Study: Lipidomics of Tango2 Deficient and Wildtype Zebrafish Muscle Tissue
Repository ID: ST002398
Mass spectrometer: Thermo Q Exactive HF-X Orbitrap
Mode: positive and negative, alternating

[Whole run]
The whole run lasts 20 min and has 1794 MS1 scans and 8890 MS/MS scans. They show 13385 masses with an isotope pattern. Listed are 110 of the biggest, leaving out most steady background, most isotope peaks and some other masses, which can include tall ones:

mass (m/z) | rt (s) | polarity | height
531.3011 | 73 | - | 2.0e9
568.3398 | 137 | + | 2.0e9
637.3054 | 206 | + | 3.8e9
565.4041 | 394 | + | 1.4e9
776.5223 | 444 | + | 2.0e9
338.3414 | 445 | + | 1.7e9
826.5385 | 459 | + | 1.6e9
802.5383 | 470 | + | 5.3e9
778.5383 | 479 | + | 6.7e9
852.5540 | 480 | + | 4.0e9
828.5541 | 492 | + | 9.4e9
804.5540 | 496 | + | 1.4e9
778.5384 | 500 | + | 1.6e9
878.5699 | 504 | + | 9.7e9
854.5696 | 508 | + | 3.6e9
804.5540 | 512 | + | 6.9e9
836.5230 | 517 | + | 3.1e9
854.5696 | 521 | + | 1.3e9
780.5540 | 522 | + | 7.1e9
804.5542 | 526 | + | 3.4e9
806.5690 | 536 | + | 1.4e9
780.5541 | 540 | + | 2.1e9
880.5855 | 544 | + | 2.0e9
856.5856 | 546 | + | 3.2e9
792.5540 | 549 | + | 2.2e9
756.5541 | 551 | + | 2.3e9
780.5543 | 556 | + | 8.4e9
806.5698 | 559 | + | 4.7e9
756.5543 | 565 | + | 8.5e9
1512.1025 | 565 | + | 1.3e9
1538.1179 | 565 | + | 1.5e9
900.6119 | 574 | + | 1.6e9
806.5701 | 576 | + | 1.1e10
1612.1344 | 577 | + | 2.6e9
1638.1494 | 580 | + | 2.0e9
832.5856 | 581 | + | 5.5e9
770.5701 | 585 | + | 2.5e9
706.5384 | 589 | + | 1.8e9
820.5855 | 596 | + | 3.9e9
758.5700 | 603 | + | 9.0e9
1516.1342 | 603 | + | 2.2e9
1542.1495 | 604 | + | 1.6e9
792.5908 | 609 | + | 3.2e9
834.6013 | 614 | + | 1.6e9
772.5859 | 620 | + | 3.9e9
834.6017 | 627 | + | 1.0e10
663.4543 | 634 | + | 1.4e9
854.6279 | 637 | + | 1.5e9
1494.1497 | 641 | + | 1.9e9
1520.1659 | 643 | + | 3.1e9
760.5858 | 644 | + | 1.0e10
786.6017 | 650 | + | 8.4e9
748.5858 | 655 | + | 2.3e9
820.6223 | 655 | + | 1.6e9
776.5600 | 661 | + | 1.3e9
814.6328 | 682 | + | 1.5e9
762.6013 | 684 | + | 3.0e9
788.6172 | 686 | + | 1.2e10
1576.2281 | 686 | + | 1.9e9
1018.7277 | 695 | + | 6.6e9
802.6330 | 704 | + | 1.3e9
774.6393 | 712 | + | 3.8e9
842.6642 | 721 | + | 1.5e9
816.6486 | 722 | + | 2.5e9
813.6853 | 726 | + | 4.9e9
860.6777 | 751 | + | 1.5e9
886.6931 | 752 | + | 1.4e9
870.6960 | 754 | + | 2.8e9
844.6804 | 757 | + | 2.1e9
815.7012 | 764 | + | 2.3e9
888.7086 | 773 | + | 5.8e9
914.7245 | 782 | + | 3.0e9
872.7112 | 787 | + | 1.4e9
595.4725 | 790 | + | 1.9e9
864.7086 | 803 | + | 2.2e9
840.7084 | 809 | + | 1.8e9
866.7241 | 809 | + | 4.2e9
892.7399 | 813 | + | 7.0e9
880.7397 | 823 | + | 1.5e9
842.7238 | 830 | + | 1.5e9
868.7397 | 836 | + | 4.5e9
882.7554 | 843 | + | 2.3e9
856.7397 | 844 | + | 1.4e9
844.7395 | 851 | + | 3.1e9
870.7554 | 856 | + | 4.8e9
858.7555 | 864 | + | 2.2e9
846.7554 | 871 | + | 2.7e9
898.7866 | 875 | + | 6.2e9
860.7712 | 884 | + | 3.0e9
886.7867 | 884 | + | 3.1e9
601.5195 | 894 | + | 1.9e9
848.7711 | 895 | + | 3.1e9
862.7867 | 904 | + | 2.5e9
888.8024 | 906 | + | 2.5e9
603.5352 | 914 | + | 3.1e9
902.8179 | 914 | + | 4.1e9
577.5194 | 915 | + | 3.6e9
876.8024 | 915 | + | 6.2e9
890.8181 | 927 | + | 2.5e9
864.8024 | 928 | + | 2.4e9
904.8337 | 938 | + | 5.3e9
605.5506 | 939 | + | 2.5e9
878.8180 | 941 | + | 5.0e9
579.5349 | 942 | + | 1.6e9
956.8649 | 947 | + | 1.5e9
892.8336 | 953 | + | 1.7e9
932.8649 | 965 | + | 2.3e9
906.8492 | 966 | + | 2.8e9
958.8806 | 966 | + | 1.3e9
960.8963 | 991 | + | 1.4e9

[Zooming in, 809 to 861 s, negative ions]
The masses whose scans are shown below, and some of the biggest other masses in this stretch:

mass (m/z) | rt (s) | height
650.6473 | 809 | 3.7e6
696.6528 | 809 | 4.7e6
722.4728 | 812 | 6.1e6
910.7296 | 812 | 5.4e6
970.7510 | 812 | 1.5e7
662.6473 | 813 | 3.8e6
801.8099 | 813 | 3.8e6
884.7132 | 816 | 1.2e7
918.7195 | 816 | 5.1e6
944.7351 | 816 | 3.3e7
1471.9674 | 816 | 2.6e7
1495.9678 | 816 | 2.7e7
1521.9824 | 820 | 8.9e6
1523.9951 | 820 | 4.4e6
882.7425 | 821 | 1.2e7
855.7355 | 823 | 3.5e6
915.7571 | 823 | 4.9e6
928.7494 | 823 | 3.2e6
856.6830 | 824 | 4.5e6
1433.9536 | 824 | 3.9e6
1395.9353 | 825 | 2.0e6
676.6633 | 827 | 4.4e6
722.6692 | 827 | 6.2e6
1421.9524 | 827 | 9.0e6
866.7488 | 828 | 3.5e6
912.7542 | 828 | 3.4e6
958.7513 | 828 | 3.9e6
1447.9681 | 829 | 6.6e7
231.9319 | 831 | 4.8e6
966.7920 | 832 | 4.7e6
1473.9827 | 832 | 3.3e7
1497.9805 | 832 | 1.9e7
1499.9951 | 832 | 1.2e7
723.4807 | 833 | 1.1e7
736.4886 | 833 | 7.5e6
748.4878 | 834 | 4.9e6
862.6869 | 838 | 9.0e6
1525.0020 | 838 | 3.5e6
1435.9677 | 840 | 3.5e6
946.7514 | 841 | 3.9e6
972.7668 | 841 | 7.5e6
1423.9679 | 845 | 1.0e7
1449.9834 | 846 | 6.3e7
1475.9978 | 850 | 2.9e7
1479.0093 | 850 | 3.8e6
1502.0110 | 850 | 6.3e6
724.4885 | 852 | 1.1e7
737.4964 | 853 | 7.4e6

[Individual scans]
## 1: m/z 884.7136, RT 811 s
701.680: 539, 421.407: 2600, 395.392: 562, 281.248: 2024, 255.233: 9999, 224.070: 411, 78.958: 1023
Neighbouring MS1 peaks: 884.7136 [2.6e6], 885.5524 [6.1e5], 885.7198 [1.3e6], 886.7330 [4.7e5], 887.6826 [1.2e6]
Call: Ion formula probably C51H99NO8P-. (p = 0.73).
Annotated peaks:
  m/z 224.070 C7H15NO5P-
  m/z 255.233 C16H31O2-
  m/z 395.392 C26H51O2-
  m/z 421.407 C28H53O2-

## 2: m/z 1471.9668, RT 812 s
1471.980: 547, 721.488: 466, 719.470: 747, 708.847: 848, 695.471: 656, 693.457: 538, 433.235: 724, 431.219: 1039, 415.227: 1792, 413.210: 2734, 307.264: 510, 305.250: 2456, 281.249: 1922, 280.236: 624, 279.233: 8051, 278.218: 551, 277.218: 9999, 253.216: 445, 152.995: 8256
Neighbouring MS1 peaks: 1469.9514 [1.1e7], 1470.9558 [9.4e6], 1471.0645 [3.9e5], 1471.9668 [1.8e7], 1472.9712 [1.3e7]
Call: Ion formula probably C83H141O17P2-. (p = 0.60). Class: Glycerophospholipids.
Annotated peaks:
  m/z 277.218 C18H29O2-
  m/z 279.233 C18H31O2-
  m/z 281.249 C18H33O2-
  m/z 305.250 C20H33O2-
  m/z 413.210 C21H34O6P-
  m/z 415.227 C21H36O6P-
  m/z 1471.980 precursor

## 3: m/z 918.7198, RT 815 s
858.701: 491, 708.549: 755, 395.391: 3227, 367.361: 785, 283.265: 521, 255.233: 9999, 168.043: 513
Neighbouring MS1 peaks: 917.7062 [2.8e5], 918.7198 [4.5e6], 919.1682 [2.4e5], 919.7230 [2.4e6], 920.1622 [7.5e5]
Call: Level 3: PC 16:0_26:0 | C50H100NO8P | [M+HCOO]-. The spectrum gives chain length, not branching or attachment site.
Annotated peaks:
  m/z 255.233 C16H31O2-
  m/z 283.265 C18H35O2-
  m/z 367.361 C24H47O2-
  m/z 395.391 C26H51O2-
  m/z 858.701 C49H97NO8P- (C2H4O2 lost)

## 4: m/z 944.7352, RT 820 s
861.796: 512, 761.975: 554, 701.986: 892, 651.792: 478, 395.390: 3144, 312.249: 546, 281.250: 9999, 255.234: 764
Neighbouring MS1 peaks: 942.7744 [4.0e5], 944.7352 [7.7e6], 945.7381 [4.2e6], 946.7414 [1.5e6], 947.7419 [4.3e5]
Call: C53H103NO10P-; most likely C52H102NO8P as [M+HCOO]-. No structure assigned. (p = 0.85). Class: Glycerophospholipids.
Annotated peaks:
  m/z 255.234 C16H31O2-
  m/z 281.250 C18H33O2-
  m/z 395.390 C26H51O2-

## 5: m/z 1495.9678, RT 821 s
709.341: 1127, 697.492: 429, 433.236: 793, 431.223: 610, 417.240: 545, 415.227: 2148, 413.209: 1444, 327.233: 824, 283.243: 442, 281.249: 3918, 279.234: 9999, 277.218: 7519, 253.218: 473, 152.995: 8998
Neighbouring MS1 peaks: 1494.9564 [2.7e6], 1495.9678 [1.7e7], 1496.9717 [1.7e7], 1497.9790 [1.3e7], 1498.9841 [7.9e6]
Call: Ion formula probably C85H141O17P2-. (p = 0.72). Class: Glycerophospholipids.
Annotated peaks:
  m/z 253.218 C16H29O2-
  m/z 277.218 C18H29O2-
  m/z 279.234 C18H31O2-
  m/z 281.249 C18H33O2-
  m/z 415.227 C21H36O6P-
  m/z 433.236 C21H38O7P-

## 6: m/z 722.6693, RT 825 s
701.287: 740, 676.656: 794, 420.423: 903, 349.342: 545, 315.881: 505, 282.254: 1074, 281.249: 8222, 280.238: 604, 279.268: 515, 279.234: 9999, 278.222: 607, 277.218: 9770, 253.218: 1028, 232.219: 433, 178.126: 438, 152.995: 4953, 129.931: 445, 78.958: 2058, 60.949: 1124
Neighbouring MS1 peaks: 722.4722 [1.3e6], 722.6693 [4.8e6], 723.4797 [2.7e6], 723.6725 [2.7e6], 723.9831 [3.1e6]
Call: Ion formula probably C45H88NO5-. (p = 0.90). Class: Sphingolipids. Another ion of the same compound would help confirm this.
Annotated peaks:
  m/z 253.218 C16H29O2-
  m/z 277.218 C18H29O2-
  m/z 279.234 C18H31O2-
  m/z 281.249 C18H33O2-
  m/z 420.423 C28H54NO-

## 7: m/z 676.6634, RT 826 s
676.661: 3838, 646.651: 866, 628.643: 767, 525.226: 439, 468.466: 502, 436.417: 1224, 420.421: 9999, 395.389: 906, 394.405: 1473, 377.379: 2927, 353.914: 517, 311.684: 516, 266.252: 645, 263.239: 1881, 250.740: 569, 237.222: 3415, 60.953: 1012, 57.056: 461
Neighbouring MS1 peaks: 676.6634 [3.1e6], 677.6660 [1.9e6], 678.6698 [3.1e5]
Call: Tentatively the lipid Cer 44:1;O2 (C44H87NO3, [M-H]-). (p = 0.64).
Annotated peaks:
  m/z 237.222 C16H29O-
  m/z 263.239 C18H31O-
  m/z 420.421 C28H54NO-
  m/z 436.417 C28H54NO2-
  m/z 628.643 C43H82NO- (CH4O2 lost)
  m/z 646.651 C43H84NO2- (CH2O lost)
  m/z 676.661 precursor

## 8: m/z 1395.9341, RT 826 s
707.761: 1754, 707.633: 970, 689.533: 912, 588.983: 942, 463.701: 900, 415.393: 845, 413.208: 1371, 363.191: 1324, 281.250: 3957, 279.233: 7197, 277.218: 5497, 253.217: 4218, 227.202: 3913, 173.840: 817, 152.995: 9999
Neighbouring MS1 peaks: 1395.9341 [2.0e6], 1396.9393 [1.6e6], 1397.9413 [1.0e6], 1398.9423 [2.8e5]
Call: Ion formula probably C77H137O17P2-. (p = 0.80).
Annotated peaks:
  m/z 227.202 C14H27O2-
  m/z 277.218 C18H29O2-
  m/z 279.233 C18H31O2-
  m/z 281.250 C18H33O2-

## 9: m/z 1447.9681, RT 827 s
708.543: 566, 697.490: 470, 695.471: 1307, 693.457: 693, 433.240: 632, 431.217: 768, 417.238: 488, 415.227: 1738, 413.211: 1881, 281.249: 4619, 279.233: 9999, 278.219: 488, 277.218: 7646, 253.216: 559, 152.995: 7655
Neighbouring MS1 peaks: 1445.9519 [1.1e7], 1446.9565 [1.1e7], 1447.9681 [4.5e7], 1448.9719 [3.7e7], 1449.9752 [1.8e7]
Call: C81H141O17P2-; most likely C81H142O17P2 as [M-H]-. No structure assigned. (p = 0.80). Class: Glycerophospholipids.
Annotated peaks:
  m/z 277.218 C18H29O2-
  m/z 279.233 C18H31O2-
  m/z 281.249 C18H33O2-
  m/z 413.211 C21H34O6P-
  m/z 415.227 C21H36O6P-

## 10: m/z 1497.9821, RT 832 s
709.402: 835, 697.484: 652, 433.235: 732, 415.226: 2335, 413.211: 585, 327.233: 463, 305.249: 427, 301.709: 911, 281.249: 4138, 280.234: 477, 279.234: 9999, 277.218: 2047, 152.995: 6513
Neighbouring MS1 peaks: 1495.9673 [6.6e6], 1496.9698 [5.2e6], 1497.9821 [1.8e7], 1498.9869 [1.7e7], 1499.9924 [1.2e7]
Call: Ion formula probably C85H143O17P2-. (p = 0.66).
Annotated peaks:
  m/z 277.218 C18H29O2-
  m/z 279.234 C18H31O2-
  m/z 281.249 C18H33O2-
  m/z 305.249 C20H33O2-
  m/z 327.233 C15H36O5P-
  m/z 413.211 C21H34O6P-
  m/z 415.226 C21H36O6P-

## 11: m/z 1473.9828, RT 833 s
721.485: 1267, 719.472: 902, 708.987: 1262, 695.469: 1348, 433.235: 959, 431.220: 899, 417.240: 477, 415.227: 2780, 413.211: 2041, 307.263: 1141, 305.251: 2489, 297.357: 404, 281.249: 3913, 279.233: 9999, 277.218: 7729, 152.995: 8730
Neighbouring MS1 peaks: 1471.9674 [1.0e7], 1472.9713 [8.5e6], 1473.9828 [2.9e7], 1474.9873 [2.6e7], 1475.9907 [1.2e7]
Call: C83H143O17P2-; most likely C83H144O17P2 as [M-H]-. No structure assigned. (p = 0.70).
Annotated peaks:
  m/z 277.218 C18H29O2-
  m/z 279.233 C18H31O2-
  m/z 281.249 C18H33O2-
  m/z 305.251 C20H33O2-
  m/z 413.211 C21H34O6P-
  m/z 415.227 C21H36O6P-

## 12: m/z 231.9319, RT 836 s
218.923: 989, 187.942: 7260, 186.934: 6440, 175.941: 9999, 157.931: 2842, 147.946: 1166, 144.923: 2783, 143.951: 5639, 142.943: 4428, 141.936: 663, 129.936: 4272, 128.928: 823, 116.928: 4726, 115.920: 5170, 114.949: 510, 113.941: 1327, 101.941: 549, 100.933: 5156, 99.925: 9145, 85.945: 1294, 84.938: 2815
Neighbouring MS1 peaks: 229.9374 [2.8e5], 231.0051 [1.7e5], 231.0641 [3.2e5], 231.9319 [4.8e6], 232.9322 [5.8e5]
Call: Likely inorganic or metal-containing ion. (p = 0.80)

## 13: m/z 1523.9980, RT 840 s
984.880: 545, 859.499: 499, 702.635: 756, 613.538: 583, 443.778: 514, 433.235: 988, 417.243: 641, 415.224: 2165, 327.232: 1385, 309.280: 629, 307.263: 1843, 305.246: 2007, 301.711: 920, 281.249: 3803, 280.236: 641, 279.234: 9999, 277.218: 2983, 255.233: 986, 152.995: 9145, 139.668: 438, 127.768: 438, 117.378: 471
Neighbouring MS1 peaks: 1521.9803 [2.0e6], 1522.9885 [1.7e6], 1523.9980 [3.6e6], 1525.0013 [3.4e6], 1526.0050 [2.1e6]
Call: Ion formula probably C87H145O17P2-. (p = 0.51).
Annotated peaks:
  m/z 277.218 C18H29O2-
  m/z 279.234 C18H31O2-
  m/z 281.249 C18H33O2-
  m/z 327.232 C15H36O5P-
  m/z 417.243 C21H38O6P-

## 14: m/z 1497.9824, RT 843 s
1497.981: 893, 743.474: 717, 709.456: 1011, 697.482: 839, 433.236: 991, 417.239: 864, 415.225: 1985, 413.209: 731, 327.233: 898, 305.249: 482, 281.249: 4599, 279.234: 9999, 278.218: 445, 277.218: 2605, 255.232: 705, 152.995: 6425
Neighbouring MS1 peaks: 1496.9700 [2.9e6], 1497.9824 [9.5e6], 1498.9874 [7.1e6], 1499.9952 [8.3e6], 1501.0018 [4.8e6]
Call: Ion formula probably C85H143O17P2-. (p = 0.66).
Annotated peaks:
  m/z 277.218 C18H29O2-
  m/z 279.234 C18H31O2-
  m/z 281.249 C18H33O2-
  m/z 305.249 C20H33O2-
  m/z 327.233 C15H36O5P-
  m/z 1497.981 precursor

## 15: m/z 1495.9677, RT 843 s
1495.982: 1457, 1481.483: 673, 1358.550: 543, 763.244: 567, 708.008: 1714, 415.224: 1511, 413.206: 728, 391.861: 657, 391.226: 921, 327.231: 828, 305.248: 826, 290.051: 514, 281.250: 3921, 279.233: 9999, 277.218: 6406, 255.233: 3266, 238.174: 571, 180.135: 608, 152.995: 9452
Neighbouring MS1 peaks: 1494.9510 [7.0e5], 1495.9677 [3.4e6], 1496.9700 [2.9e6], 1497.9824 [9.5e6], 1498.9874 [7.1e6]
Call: Ion formula probably C83H142NaO17P2-. Another ion of the same compound would help confirm this. (p = 0.76).
Annotated peaks:
  m/z 255.233 C16H31O2-
  m/z 277.218 C18H29O2-
  m/z 279.233 C18H31O2-
  m/z 281.250 C18H33O2-
  m/z 305.248 C18H34NaO2-
  m/z 415.224 C19H37NaO6P-
  m/z 1495.982 precursor

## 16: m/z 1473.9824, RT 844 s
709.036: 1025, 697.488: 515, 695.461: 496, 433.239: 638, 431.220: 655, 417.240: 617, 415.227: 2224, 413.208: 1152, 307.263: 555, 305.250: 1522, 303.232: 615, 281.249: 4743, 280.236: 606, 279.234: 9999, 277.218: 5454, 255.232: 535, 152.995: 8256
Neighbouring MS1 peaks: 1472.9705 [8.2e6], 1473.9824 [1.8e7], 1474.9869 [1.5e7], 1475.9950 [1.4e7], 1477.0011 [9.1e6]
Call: C83H143O17P2-; most likely C83H144O17P2 as [M-H]-. No structure assigned. (p = 0.71). Class: Glycerophospholipids.
Annotated peaks:
  m/z 277.218 C18H29O2-
  m/z 279.234 C18H31O2-
  m/z 281.249 C18H33O2-
  m/z 305.250 C20H33O2-
  m/z 415.227 C21H36O6P-

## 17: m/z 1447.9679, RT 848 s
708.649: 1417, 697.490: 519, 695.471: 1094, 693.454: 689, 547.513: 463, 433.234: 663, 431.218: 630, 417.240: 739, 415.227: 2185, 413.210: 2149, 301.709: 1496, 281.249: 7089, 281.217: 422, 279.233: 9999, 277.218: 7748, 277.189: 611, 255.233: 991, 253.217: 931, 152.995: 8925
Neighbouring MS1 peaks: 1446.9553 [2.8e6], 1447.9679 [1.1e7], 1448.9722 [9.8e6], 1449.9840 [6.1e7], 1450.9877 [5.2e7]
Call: C81H141O17P2-; most likely C81H142O17P2 as [M-H]-. No structure assigned. (p = 0.79). Class: Glycerophospholipids.
Annotated peaks:
  m/z 277.218 C18H29O2-
  m/z 279.233 C18H31O2-
  m/z 281.249 C18H33O2-
  m/z 415.227 C21H36O6P-

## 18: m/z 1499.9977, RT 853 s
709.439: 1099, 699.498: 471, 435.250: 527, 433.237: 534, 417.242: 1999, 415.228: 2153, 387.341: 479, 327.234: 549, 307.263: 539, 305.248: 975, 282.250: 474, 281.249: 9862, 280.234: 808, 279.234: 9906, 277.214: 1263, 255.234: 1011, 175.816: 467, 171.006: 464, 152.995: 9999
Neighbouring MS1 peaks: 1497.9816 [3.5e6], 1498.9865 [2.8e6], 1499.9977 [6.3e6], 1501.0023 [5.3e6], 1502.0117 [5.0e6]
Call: Ion formula probably C85H145O17P2-. (p = 0.76). Class: Glycerophospholipids.
Annotated peaks:
  m/z 171.006 C3H8O6P-
  m/z 255.234 C16H31O2-
  m/z 279.234 C18H31O2-
  m/z 281.249 C18H33O2-
  m/z 327.234 C22H31O2-
  m/z 417.242 C21H38O6P-
  m/z 433.237 C21H38O7P-

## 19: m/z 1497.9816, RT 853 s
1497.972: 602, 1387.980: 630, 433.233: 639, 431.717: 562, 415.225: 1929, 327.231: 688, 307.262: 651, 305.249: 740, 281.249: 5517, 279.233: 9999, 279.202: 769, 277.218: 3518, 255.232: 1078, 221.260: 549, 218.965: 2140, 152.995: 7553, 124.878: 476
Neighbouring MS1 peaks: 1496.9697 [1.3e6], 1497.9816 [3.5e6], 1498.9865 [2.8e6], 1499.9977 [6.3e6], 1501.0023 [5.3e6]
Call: Ion formula probably C83H144NaO17P2-. Another ion of the same compound would help confirm this. (p = 0.74).
Annotated peaks:
  m/z 277.218 C18H29O2-
  m/z 279.233 C18H31O2-
  m/z 281.249 C18H33O2-
  m/z 307.262 C18H36NaO2-
  m/z 415.225 C19H37NaO6P-
  m/z 1497.972 precursor

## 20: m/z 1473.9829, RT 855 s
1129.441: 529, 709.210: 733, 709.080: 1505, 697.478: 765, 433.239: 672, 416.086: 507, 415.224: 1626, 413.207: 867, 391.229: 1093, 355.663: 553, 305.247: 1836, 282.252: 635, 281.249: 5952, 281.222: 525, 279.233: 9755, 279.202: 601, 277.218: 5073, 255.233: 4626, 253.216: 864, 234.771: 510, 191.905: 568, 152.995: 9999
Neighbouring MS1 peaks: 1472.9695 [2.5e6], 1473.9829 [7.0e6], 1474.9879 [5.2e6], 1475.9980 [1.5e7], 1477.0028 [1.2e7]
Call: C83H143O17P2-; most likely C83H144O17P2 as [M-H]-. No structure assigned. (p = 0.70).
Annotated peaks:
  m/z 255.233 C16H31O2-
  m/z 277.218 C18H29O2-
  m/z 279.233 C18H31O2-
  m/z 281.249 C18H33O2-

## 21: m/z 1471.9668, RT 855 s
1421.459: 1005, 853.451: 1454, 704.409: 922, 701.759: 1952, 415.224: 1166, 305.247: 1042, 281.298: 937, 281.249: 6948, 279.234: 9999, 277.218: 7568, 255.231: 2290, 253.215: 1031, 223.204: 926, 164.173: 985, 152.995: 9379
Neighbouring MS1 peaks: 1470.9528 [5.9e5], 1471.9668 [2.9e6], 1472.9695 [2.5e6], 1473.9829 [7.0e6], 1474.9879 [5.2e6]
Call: C81H142NaO17P2-; most likely C81H144O17P2 as [M+Na-2H]-. No structure assigned. (p = 0.72). Class: Glycerophospholipids. Another ion of the same compound would help confirm this.
Annotated peaks:
  m/z 253.215 C14H30NaO2-
  m/z 277.218 C18H29O2-
  m/z 279.234 C18H31O2-
  m/z 305.247 C18H34NaO2-
  m/z 415.224 C19H37NaO6P-

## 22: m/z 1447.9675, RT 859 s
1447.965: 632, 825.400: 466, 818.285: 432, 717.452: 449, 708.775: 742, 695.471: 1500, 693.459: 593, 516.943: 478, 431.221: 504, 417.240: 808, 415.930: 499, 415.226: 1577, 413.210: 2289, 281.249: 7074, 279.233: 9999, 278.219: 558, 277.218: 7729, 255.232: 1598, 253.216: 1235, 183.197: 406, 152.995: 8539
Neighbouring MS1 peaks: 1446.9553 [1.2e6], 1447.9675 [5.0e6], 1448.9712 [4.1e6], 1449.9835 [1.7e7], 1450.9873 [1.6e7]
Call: C81H141O17P2-; most likely C81H142O17P2 as [M-H]-. No structure assigned. (p = 0.79). Class: Glycerophospholipids.
Annotated peaks:
  m/z 277.218 C18H29O2-
  m/z 279.233 C18H31O2-
  m/z 281.249 C18H33O2-
  m/z 413.210 C21H34O6P-
  m/z 431.221 C21H36O7P-
  m/z 1447.965 precursor

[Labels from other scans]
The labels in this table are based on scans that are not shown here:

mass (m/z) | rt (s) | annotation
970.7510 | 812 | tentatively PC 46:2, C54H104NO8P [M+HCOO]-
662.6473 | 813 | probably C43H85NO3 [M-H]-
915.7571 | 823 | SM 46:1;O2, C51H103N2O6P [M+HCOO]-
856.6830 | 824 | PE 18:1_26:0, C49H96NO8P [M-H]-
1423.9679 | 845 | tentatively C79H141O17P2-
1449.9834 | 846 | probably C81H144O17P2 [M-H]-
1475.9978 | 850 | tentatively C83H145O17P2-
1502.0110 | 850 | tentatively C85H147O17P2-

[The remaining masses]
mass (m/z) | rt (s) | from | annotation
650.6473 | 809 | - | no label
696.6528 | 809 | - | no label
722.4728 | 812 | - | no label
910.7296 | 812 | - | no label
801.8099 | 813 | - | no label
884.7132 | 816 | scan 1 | tentatively C51H99NO8P-
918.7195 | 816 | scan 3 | PC 16:0_26:0, C50H100NO8P [M+HCOO]-
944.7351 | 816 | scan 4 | probably C52H102NO8P [M+HCOO]-
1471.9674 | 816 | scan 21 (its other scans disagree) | probably C81H144O17P2 [M+Na-2H]-
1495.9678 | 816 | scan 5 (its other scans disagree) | tentatively C85H141O17P2-
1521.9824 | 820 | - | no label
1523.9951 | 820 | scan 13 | tentatively C87H145O17P2-
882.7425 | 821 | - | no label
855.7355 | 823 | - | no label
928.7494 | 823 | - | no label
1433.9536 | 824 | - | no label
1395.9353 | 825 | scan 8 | tentatively C77H137O17P2-
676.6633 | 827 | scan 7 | tentatively Cer 44:1;O2, C44H87NO3 [M-H]-
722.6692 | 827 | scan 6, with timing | probably [M+HCOO]- of the molecule that gives 676.6633 (tentatively Cer 44:1;O2)
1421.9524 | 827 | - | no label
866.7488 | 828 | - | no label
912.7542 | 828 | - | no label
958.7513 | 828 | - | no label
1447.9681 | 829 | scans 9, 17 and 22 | probably C81H142O17P2 [M-H]-
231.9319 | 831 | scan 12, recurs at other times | probably an inorganic or metal-containing ion (perhaps background, or a peak's tail)
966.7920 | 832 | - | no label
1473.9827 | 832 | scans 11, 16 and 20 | probably C83H144O17P2 [M-H]-
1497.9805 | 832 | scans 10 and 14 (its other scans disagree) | tentatively C85H143O17P2-
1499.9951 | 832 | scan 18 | tentatively C85H145O17P2-
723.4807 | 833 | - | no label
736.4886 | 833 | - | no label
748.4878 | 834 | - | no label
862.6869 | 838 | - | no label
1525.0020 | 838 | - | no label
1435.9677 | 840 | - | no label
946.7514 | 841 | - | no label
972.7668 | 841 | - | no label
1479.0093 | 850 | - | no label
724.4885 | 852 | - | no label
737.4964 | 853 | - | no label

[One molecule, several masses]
- At 827 s, 2 masses probably come from one molecule, tentatively Cer 44:1;O2 (C44H87NO3): 676.6633 [M-H]- and 722.6692 [M+HCOO]-.